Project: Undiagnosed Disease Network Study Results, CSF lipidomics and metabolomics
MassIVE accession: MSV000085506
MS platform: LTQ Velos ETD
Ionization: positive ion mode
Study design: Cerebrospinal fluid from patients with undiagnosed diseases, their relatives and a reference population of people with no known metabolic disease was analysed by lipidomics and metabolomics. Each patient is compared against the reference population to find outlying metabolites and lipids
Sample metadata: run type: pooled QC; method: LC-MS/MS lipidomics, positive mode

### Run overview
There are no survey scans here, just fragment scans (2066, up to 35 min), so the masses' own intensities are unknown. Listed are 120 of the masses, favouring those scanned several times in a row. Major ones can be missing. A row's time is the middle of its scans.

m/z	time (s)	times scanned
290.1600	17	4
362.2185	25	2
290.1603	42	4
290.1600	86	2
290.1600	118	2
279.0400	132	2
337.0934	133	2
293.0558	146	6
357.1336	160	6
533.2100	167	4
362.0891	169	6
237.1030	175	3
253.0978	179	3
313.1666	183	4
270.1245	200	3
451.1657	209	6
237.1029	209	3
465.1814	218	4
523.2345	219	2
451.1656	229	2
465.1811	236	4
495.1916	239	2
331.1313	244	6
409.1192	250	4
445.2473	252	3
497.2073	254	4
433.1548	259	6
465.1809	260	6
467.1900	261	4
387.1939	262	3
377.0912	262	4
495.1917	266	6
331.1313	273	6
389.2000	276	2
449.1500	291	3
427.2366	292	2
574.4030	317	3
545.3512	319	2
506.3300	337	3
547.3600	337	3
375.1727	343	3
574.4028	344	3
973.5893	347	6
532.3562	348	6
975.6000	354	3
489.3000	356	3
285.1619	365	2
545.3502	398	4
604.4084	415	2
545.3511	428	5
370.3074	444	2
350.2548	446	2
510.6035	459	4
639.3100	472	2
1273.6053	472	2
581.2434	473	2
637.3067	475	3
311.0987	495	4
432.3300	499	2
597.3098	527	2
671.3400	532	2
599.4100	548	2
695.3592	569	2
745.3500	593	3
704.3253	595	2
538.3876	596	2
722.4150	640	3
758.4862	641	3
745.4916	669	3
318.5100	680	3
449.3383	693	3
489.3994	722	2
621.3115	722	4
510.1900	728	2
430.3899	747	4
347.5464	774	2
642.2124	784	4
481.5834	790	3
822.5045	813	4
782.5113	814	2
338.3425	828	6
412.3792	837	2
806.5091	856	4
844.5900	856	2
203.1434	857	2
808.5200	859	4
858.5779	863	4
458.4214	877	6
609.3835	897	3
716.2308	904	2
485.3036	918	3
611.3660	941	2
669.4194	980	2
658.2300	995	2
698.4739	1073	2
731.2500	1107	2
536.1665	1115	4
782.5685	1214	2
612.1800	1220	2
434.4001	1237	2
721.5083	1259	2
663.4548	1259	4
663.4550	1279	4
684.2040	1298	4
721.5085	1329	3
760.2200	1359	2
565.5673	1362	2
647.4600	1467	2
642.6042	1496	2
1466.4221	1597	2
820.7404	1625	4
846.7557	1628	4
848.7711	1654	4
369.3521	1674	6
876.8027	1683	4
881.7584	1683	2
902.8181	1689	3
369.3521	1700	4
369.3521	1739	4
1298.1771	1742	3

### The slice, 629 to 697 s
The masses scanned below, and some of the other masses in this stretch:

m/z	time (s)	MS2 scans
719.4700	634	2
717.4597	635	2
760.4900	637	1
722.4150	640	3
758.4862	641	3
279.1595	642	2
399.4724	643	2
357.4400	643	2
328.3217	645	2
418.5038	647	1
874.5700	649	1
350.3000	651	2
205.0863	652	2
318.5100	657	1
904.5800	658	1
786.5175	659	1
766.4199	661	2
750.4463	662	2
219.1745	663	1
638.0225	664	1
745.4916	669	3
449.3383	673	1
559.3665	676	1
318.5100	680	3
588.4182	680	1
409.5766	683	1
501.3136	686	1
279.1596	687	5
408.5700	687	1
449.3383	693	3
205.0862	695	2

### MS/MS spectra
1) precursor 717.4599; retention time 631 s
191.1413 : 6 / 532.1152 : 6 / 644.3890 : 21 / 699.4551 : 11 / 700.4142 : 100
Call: Tentative composition C42H61N4O6+. This scan alone may not settle the call.

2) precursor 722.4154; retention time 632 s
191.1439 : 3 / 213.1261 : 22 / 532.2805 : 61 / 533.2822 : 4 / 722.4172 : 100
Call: Tentatively Antioxidant TH-1790, Cc1cc(C(C)(C)C)c(O)c(C)c1Cn1c(=O)n(Cc2c(C)cc(C(C)(C)C)c(O)c2C)c(=O)n(Cc2c(C)cc(C(C)(C)C)c(O)c2C)c1=O (C42H57N3O6, [M+Na]+). Likely class: Benzene and substituted derivatives.
Possible structures for C42H57N3O6 [M+Na]+ (probability):
Antioxidant TH-1790, Cc1cc(C(C)(C)C)c(O)c(C)c1Cn1c(=O)n(Cc2c(C)cc(C(C)(C)C)c(O)c2C)c(=O)n(Cc2c(C)cc(C(C)(C)C)c(O)c2C)c1=O: 57%
CCc1cc(Cn2c(=O)n(Cc3cc(CC)c(O)c(C(C)(C)C)c3)c(=O)n(Cc3cc(CC)c(O)c(C(C)(C)C)c3)c2=O)cc(C(C)(C)C)c1O: 4%
CC(C)c1cc(Cn2c(=O)n(Cc3cc(C(C)C)c(O)c(C(C)C)c3)c(=O)n(Cc3cc(C(C)C)c(O)c(C(C)C)c3)c2=O)cc(C(C)C)c1O: 4%
not listed: 35%
Annotated peaks:
191.1439 = C13H19O+
213.1261 = C13H18NaO+
722.4172 = C42H57N3NaO6+ precursor

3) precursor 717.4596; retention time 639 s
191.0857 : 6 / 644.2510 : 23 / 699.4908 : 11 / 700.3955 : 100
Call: Tentative composition C42H61N4O6+. This scan alone may not settle the call. Much of the strong signal is not assigned to this ion.

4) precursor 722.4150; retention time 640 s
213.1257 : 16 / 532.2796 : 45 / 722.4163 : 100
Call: Tentatively Antioxidant TH-1790, Cc1cc(C(C)(C)C)c(O)c(C)c1Cn1c(=O)n(Cc2c(C)cc(C(C)(C)C)c(O)c2C)c(=O)n(Cc2c(C)cc(C(C)(C)C)c(O)c2C)c1=O (C42H57N3O6, [M+Na]+). Likely class: Benzene and substituted derivatives.
Possible structures for C42H57N3O6 [M+Na]+ (probability):
Antioxidant TH-1790, Cc1cc(C(C)(C)C)c(O)c(C)c1Cn1c(=O)n(Cc2c(C)cc(C(C)(C)C)c(O)c2C)c(=O)n(Cc2c(C)cc(C(C)(C)C)c(O)c2C)c1=O: 57%
CCc1cc(Cn2c(=O)n(Cc3cc(CC)c(O)c(C(C)(C)C)c3)c(=O)n(Cc3cc(CC)c(O)c(C(C)(C)C)c3)c2=O)cc(C(C)(C)C)c1O: 4%
CC(C)c1cc(Cn2c(=O)n(Cc3cc(C(C)C)c(O)c(C(C)C)c3)c(=O)n(Cc3cc(C(C)C)c(O)c(C(C)C)c3)c2=O)cc(C(C)C)c1O: 4%
not listed: 35%
Annotated peaks:
213.1257 = C13H18NaO+
532.2796 = C29H39N3NaO5+ (C13H18O lost)
722.4163 = C42H57N3NaO6+ precursor

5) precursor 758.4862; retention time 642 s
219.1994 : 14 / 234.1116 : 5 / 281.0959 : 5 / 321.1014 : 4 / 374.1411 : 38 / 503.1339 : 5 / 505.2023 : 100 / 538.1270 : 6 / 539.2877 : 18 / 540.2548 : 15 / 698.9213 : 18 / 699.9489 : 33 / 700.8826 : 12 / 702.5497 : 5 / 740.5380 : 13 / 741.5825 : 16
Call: Tentative composition C44H64N5O6+. This ion alone may not settle the call.

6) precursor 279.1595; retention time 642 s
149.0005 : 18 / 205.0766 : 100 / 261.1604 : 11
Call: The ion is C16H23O4+. This scan alone may not settle the call. Much of the strong signal is not assigned to this ion.

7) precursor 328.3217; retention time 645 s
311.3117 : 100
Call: The ion is C20H42NO2+. Much of the strong signal is not assigned to this ion.

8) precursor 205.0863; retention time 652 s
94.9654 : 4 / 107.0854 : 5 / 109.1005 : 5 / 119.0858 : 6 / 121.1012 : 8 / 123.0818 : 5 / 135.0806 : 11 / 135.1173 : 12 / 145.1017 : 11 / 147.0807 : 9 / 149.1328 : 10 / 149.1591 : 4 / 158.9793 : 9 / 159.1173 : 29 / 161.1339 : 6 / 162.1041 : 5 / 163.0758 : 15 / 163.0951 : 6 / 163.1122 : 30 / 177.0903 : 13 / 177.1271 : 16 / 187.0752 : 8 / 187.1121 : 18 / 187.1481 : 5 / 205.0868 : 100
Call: Tentative composition C12H13O3+. This scan alone may not settle the call.

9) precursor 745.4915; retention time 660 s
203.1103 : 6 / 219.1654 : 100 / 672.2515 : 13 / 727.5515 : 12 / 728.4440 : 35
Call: Tentative composition C44H65N4O6+. This ion alone may not settle the call. Much of the strong signal is not assigned to this ion.

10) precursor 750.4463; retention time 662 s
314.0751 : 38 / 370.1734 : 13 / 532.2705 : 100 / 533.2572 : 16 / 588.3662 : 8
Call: Ion C44H61N3NaO6+, likely [M+Na]+ of C44H61N3O6; structure open. This scan alone may not settle the call.
Possible structures for C44H61N3O6 [M+Na]+ (probability):
CC(C)(C)c1cc(Cn2c(=O)n(Cc3cc(C(C)(C)C)c(O)c(C(C)(C)C)c3)c(=O)n(Cc3cc(C(C)(C)C)c(O)c(C(C)(C)C)c3)c2=O)ccc1O: 17%
not listed: 83%
Annotated peaks:
314.0751 = C13H13N3NaO5+
370.1734 = C29H22+•
532.2705 = C32H38NO6+
588.3662 = C35H51NNaO5+ (C9H10N2O lost)

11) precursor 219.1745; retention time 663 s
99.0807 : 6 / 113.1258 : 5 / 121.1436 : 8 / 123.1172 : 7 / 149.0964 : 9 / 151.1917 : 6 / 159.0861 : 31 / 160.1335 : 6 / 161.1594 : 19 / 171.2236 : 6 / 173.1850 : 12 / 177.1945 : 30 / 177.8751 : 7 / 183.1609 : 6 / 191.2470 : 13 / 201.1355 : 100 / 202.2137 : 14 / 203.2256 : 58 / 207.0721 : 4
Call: Small ions: 149.0964 C10H13O+, 123.1172 C9H15+, 99.0807 C6H11O+. No formula scored well. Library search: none.

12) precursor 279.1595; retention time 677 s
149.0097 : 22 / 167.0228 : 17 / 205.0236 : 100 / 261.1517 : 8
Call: The ion is C16H23O4+. This scan alone may not settle the call. Much of the strong signal is not assigned to this ion.

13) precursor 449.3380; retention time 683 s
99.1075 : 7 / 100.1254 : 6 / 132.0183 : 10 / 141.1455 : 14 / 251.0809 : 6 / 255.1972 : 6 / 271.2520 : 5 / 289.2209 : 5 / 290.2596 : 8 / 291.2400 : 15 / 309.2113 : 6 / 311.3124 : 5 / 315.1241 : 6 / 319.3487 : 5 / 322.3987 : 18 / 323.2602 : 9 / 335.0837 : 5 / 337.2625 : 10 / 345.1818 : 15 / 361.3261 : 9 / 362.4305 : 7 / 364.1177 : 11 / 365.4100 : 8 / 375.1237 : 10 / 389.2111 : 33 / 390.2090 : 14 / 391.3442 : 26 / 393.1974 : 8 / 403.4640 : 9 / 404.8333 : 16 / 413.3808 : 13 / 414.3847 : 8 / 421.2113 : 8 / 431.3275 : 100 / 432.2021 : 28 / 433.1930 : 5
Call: Tentative composition C26H45N2O4+.

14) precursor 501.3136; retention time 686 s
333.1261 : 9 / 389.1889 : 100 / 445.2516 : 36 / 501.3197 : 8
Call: Ion C30H46O4P+, likely [M+H]+ of C30H45O4P; structure open.
Possible structures for C30H45O4P [M+H]+ (probability):
CC1c2cc(C(C)(C)C)cc(C(C)(C)C)c2OP(=O)(O)Oc2c1cc(C(C)(C)C)cc2C(C)(C)C: 22%
Cc1c(C(C)(C)C)cc(C(C)(C)C)c2c1-c1c(C)c(C(C)(C)C)cc(C(C)(C)C)c1OP(=O)(O)O2: 6%
CC(C)(C)c1cc2c(c(C(C)(C)C)c1)OP(=O)(O)Oc1c(cc(C(C)(C)C)cc1C(C)(C)C)CC2: 4%
not listed: 68%
Annotated peaks:
333.1261 = C18H22O4P+ (C12H24 lost)
389.1889 = C22H30O4P+ (C8H16 lost)
445.2516 = C26H38O4P+ (C4H8 lost)
501.3197 = C30H46O4P+ precursor

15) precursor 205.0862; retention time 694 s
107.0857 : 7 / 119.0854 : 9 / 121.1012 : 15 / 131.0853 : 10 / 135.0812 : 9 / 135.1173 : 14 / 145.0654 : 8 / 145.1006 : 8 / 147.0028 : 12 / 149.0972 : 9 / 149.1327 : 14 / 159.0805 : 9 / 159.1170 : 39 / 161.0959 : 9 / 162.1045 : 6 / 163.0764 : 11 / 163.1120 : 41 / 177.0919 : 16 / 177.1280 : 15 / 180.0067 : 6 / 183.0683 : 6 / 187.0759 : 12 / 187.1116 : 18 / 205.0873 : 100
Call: Tentative composition C12H13O3+. This scan alone may not settle the call.

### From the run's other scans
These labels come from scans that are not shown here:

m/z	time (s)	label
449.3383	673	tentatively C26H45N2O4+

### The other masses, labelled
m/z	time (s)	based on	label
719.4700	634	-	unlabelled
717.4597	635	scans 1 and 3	tentatively C42H61N4O6+
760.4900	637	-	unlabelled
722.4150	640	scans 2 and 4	tentatively Antioxidant TH-1790, C42H57N3O6 [M+Na]+, usually a lab contaminant
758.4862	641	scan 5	tentatively C44H64N5O6+
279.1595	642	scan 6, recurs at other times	probably C16H23O4+ (the spectrum may be mixed) (perhaps background, or a peak's tail)
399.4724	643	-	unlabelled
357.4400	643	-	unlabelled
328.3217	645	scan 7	probably C20H42NO2+ (the spectrum may be mixed)
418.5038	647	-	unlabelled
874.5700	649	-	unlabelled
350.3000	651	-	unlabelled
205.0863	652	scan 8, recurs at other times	tentatively C12H13O3+ (perhaps background, or a peak's tail)
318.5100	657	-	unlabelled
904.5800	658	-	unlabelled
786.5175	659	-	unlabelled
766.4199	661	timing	probably [M+K]+ of the molecule that gives 750.4463 (C44H61N3O6)
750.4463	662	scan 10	probably C44H61N3O6 [M+Na]+
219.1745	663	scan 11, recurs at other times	unlabelled (perhaps background, or a peak's tail)
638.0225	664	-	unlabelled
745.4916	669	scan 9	tentatively C44H65N4O6+ (the spectrum may be mixed)
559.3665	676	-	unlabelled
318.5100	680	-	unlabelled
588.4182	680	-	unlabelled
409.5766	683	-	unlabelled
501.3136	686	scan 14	probably C30H45O4P [M+H]+
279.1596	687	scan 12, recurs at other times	probably C16H23O4+ (the spectrum may be mixed) (perhaps background, or a peak's tail)
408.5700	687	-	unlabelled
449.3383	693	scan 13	tentatively C26H45N2O4+
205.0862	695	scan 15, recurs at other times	tentatively C12H13O3+ (perhaps background, or a peak's tail)

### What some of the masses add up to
- At 662 s, 2 masses probably come from one molecule, C44H61N3O6: 750.4463 [M+Na]+ and 766.4199 [M+K]+.